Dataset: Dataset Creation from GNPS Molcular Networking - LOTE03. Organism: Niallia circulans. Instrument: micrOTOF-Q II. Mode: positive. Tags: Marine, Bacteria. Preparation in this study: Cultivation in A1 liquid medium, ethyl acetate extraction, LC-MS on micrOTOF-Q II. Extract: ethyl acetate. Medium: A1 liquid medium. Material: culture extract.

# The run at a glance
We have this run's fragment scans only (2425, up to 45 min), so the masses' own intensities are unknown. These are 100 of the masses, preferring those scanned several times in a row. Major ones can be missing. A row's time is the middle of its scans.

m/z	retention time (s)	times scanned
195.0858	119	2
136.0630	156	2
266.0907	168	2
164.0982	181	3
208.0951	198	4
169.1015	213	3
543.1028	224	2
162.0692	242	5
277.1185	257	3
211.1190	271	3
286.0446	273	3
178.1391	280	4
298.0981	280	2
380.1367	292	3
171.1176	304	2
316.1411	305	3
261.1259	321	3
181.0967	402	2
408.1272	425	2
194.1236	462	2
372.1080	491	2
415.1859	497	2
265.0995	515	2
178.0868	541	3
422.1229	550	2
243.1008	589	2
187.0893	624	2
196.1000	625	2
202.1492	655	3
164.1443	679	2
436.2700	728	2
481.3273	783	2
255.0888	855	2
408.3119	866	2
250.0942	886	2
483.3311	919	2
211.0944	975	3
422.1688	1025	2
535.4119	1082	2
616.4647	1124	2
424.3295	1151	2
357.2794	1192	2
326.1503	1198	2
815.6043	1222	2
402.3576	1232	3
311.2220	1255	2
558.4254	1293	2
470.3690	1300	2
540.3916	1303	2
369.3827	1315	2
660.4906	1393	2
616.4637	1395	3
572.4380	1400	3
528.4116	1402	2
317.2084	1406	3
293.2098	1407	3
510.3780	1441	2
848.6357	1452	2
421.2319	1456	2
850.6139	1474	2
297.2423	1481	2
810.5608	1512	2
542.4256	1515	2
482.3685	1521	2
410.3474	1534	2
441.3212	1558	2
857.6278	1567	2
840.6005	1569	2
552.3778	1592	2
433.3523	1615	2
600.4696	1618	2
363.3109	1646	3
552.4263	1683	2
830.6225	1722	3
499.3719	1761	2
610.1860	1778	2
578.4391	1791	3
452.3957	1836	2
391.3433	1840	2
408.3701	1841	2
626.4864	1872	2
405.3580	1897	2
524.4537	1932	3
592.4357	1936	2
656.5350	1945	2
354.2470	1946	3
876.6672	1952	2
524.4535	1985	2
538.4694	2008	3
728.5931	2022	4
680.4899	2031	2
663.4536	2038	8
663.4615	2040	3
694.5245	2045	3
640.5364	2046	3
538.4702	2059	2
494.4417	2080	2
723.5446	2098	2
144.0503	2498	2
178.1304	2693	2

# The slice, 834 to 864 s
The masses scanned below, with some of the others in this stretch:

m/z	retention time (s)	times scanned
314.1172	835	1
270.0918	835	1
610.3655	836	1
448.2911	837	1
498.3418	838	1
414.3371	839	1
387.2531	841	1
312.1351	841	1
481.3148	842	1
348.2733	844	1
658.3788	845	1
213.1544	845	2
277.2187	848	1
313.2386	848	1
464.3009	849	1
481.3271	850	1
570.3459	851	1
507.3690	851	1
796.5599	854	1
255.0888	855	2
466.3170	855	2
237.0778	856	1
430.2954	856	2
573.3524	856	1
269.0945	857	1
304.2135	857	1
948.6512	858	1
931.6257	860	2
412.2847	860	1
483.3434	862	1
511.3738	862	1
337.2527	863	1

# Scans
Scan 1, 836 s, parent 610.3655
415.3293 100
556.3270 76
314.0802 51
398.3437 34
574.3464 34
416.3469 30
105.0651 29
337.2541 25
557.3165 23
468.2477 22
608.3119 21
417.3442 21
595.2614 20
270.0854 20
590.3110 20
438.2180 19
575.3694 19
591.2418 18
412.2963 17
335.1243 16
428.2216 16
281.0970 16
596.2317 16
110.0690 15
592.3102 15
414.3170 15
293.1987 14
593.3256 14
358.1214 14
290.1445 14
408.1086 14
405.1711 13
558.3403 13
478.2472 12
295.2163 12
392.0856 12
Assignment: Mass differences fit 2 H2O to 574.3464. Low-mass fragments fit 105.0651 C3H9N2O2+.

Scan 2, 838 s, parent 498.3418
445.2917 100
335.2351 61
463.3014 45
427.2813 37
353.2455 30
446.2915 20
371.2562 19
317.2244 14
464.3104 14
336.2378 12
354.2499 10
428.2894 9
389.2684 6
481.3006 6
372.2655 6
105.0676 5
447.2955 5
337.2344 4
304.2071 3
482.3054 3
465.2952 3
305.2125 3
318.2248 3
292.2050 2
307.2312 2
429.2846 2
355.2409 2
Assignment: The ion is C27H48NO7+.

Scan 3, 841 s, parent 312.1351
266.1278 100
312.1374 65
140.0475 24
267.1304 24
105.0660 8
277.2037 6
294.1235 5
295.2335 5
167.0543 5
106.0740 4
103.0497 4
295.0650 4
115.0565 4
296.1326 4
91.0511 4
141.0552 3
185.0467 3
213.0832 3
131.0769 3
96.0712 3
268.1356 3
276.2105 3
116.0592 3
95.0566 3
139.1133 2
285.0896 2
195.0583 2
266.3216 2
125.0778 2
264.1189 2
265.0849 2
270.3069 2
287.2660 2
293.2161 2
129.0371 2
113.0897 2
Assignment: C17H18N3O3+; most likely C17H17N3O3 as [M+H]+. No structure assigned.
Peak formulas, by exact mass:
  312.1374 C17H18N3O3+ precursor
  294.1235 C17H16N3O2+ loss of H2O
  266.1278 C16H16N3O+ loss of CH2O2
  105.0660 C3H9N2O2+
  103.0497 C3H7N2O2+

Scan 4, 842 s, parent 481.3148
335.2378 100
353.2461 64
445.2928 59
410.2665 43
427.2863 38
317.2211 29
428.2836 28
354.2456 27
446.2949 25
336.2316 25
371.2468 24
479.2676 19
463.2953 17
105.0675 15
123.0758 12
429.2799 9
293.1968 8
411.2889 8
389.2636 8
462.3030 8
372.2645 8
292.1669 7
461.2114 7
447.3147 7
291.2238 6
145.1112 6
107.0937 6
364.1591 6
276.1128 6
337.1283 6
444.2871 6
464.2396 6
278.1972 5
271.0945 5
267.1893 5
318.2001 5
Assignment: Best ion formula, uncertain: C27H45O7+. This ion alone may not settle the call.
Peak formulas, by exact mass:
  445.2928 C27H41O5+ loss of 2 H2O
  427.2863 C27H39O4+ loss of 3 H2O
  353.2461 C24H33O2+
  335.2378 C24H31O+
  293.1968 C14H29O6+

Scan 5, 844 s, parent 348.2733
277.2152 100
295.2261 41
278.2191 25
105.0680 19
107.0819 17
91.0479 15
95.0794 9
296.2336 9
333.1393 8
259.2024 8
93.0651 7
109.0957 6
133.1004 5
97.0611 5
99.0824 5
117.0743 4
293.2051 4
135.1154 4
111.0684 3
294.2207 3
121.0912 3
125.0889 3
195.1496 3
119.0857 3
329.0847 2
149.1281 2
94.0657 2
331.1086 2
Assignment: C18H38NO5+; most likely C18H34O5 as [M+NH4]+. No structure assigned.
Peak formulas, by exact mass:
  295.2261 C18H31O3+ loss of 2 H2O + NH3
  277.2152 C18H29O2+
  133.1004 C10H13+

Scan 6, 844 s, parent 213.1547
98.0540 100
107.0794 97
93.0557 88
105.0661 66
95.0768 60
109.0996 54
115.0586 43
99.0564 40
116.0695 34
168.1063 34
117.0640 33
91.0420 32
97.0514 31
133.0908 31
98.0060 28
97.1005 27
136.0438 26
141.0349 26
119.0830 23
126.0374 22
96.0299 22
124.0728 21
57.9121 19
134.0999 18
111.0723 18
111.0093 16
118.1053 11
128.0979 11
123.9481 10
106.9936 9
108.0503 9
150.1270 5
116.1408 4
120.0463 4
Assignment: The ion at 107.0794 would be the monomer if this is a proton-bound dimer.

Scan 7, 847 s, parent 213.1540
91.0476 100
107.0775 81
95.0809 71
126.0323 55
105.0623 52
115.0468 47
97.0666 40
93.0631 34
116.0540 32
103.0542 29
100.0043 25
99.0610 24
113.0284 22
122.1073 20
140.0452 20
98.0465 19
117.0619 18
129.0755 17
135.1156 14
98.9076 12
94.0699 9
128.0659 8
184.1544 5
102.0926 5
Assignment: Unassigned.

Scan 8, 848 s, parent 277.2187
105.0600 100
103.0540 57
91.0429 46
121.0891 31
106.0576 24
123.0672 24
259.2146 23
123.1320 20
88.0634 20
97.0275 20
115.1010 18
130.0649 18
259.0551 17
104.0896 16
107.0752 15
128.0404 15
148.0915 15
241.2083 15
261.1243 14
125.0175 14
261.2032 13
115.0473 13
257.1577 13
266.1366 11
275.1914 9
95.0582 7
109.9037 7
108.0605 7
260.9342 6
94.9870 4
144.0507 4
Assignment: Unknown.

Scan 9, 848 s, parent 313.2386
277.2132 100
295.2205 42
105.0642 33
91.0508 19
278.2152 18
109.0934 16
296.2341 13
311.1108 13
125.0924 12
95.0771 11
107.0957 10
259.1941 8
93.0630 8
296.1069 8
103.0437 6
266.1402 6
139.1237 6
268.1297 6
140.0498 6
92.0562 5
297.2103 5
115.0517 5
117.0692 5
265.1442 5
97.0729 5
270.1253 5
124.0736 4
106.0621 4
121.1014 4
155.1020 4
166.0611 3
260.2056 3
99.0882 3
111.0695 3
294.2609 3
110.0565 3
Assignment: Appears at about the same time as scan 5, and the two masses fit one molecule, C18H34O5, as [M+NH4]+ there and [M+H-H2O]+ here. The ion is then C18H33O4+.

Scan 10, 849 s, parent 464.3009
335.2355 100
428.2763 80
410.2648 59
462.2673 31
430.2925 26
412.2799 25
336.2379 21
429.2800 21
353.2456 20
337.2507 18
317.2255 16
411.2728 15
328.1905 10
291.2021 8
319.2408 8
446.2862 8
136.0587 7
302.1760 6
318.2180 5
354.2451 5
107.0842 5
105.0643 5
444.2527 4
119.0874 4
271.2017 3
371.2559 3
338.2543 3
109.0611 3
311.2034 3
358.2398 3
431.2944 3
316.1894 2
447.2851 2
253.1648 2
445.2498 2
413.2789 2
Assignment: The ion is C26H42NO6+.
Peak formulas, by exact mass:
  411.2728 C23H39O6+ loss of C3H3N
  354.2451 C23H32NO2+
  353.2456 C24H33O2+
  337.2507 C24H33O+
  335.2355 C24H31O+
  319.2408 C24H31+
  317.2255 C24H29+
  302.1760 C18H24NO3+

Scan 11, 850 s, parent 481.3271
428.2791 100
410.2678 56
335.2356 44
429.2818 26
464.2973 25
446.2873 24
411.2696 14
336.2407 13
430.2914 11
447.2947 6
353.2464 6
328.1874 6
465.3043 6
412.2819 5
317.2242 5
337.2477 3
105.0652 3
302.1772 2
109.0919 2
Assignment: C26H45N2O6+; most likely C26H41NO6 as [M+NH4]+. No structure assigned. Class: Steroids and steroid derivatives.
Peak formulas, by exact mass:
  446.2873 C26H40NO5+ loss of H2O + NH3
  428.2791 C26H38NO4+ loss of 2 H2O + NH3
  410.2678 C26H36NO3+
  317.2242 C19H29N2O2+
Ranked candidates for C26H41NO6 [M+NH4]+:
  13% 7-oxo-glycodeoxycholate, CC(CCC(=O)NCC(=O)O)C1CCC2C3C(=O)CC4CC(O)CCC4(C)C3CC(O)C12C
  87% other

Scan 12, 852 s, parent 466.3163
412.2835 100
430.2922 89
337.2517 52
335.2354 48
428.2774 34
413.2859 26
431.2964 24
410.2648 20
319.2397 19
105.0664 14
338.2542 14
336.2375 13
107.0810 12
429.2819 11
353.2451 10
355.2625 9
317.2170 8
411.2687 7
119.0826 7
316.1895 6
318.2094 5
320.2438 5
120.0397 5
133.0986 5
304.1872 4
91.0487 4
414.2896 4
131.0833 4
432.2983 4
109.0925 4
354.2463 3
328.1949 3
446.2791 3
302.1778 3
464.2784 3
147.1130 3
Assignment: Likely glycocholic acid, CC(CCC(=O)NCC(=O)O)C1CCC2C3C(O)CC4CC(O)CCC4(C)C3CC(O)C12C or a close isomer (C26H43NO6, [M+H]+).

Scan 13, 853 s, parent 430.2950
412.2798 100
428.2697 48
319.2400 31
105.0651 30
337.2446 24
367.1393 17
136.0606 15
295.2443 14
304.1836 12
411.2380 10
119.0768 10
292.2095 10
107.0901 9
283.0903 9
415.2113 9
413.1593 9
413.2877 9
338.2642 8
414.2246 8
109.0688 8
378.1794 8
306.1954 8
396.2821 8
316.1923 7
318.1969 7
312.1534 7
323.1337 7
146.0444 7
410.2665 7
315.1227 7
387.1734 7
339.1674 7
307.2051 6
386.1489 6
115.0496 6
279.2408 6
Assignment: Elutes with scan 12, and the two masses fit one molecule, C26H43NO6, as [M+H]+ there and [M+H-2H2O]+ here. That would make the ion C26H40NO4+.

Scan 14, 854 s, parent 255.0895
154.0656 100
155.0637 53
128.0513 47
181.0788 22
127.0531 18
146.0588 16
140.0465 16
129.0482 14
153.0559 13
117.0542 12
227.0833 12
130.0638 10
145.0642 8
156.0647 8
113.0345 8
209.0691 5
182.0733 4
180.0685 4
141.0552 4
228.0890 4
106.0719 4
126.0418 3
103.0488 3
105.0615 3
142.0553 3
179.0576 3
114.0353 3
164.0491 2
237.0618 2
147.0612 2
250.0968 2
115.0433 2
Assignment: Probably not a sample metabolite as such: calcium adduct ion, CaC9H17N3O3+.

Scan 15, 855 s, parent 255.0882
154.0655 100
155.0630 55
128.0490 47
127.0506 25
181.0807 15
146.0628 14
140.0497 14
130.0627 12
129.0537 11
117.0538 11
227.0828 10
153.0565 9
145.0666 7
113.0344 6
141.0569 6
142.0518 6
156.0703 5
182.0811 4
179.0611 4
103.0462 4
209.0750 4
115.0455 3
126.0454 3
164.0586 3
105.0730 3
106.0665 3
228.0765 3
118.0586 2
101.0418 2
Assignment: Probably not a sample metabolite as such: calcium adduct ion, CaC9H17N3O3+.

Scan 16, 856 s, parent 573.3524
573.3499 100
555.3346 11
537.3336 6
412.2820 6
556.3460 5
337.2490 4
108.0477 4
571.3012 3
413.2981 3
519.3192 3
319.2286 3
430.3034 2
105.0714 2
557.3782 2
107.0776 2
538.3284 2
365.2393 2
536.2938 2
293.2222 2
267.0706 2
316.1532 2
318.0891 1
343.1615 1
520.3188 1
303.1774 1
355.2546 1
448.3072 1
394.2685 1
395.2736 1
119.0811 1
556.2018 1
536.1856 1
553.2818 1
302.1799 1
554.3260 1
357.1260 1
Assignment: Mass differences fit 2 H2O to 537.3336, 3 H2O to 519.3192. Low-mass fragments fit 119.0811 C4H11N2O2+.

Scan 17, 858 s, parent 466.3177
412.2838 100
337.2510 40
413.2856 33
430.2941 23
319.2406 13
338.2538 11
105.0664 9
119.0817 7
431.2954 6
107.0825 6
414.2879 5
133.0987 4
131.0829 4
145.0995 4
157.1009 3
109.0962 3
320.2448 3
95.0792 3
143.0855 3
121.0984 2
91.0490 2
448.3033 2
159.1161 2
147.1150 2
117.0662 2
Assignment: Tentatively glycocholic acid, CC(CCC(=O)NCC(=O)O)C1CCC2C3C(O)CC4CC(O)CCC4(C)C3CC(O)C12C (C26H43NO6, [M+H]+).
Peak formulas, by exact mass:
  430.2941 C26H40NO4+ loss of 2 H2O
  412.2838 C26H38NO3+ loss of 3 H2O
  337.2510 C24H33O+
  319.2406 C24H31+
Ranked candidates for C26H43NO6 [M+H]+:
  52% glycocholic acid, CC(CCC(=O)NCC(=O)O)C1CCC2C3C(O)CC4CC(O)CCC4(C)C3CC(O)C12C
  12% CC(CCC(=O)NCC(=O)O)C1CCC2C3(O)CCC4CC(O)CCC4(C)C3CC(O)C12C
  36% other

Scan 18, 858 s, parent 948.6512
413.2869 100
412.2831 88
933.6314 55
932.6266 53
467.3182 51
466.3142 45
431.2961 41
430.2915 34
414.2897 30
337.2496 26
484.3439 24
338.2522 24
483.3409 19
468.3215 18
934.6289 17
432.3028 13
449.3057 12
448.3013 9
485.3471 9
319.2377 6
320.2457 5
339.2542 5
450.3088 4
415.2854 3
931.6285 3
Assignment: Comes out with scan 12, and the two masses fit one molecule, C26H43NO6, as [M+H]+ there and [2M+NH4]+ here. Tentatively glycocholic acid, CC(CCC(=O)NCC(=O)O)C1CCC2C3C(O)CC4CC(O)CCC4(C)C3CC(O)C12C (C26H43NO6, [2M+NH4]+). Class: Steroids and steroid derivatives. This ion alone may not settle the call.
Peak formulas, by exact mass:
  932.6266 C51H86N3O12+ loss of CH4
  484.3439 C30H46NO4+
  467.3182 C30H43O4+
  449.3057 C30H41O3+
  432.3028 C28H38N3O+
  431.2961 C30H39O2+
  430.2915 C21H40N3O6+
  338.2522 C16H36NO6+
  337.2496 C19H33N2O3+
  319.2377 C19H31N2O2+

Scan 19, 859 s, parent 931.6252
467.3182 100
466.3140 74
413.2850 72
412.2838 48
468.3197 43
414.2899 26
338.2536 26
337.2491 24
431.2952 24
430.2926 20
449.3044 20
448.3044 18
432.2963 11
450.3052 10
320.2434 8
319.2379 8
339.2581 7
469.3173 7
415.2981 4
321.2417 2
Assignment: Elutes with scan 12, and together they fit one molecule, C26H43NO6, as [M+H]+ there and [2M+H]+ here. So this ion is probably C52H87N2O12+.
Peak formulas, by exact mass:
  469.3173 C26H45O7+
  467.3182 C30H43O4+
  450.3052 C22H44NO8+
  448.3044 C26H42NO5+
  431.2952 C30H39O2+
  412.2838 C26H38NO3+
  338.2536 C16H36NO6+
  337.2491 C19H33N2O3+
  320.2434 C16H34NO5+
  319.2379 C19H31N2O2+

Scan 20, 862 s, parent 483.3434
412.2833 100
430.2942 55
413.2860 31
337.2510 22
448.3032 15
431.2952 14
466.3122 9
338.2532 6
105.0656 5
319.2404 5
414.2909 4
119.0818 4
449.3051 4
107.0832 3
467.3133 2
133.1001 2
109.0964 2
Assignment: The ion is C26H47N2O6+.
Peak formulas, by exact mass:
  448.3032 C26H42NO5+ loss of H2O + NH3
  430.2942 C26H40NO4+ loss of 2 H2O + NH3
  412.2833 C26H38NO3+
  119.0818 C4H11N2O2+
  105.0656 C3H9N2O2+

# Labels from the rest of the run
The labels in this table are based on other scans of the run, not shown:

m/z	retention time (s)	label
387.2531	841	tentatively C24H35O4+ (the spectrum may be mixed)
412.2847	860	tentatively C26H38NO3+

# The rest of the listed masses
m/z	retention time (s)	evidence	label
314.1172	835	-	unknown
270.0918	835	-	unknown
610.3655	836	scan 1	unknown
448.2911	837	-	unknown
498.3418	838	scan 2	probably C27H48NO7+
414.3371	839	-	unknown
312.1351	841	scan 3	probably C17H17N3O3 [M+H]+
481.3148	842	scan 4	tentatively C27H45O7+
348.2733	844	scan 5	probably C18H34O5 [M+NH4]+
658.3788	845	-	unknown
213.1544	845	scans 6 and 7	unknown
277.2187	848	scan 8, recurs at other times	unknown (perhaps background, or a peak's tail)
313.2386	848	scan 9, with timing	probably [M+H-H2O]+ of the molecule that gives 348.2733 (C18H34O5)
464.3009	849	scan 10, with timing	probably [M+H]+ of the molecule that gives 481.3271 (C26H41NO6)
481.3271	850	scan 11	probably C26H41NO6 [M+NH4]+
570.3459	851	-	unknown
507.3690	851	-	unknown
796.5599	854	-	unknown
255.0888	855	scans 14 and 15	probably a calcium adduct ion
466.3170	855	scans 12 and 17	likely glycocholic acid or an isomer, C26H43NO6 [M+H]+
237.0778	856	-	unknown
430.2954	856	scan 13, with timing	probably [M+H-2H2O]+ of the molecule that gives 466.3170 (likely glycocholic acid or an isomer)
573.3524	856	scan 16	unknown
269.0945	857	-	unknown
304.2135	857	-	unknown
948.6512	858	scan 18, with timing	probably [2M+NH4]+ of the molecule that gives 466.3170 (likely glycocholic acid or an isomer)
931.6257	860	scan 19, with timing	probably [2M+H]+ of the molecule that gives 466.3170 (likely glycocholic acid or an isomer)
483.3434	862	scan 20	C26H47N2O6+
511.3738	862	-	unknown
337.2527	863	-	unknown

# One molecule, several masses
- At 844 s, 2 masses probably come from one molecule, C18H34O5: 348.2733 [M+NH4]+ and 313.2386 [M+H-H2O]+.
- At 850 s, 2 masses probably come from one molecule, C26H41NO6: 481.3271 [M+NH4]+ and 464.3009 [M+H]+.
- At 855 s, 4 masses probably come from one molecule, likely glycocholic acid or an isomer (C26H43NO6): 466.3170 [M+H]+, 430.2954 [M+H-2H2O]+, 931.6257 [2M+H]+ and 948.6512 [2M+NH4]+.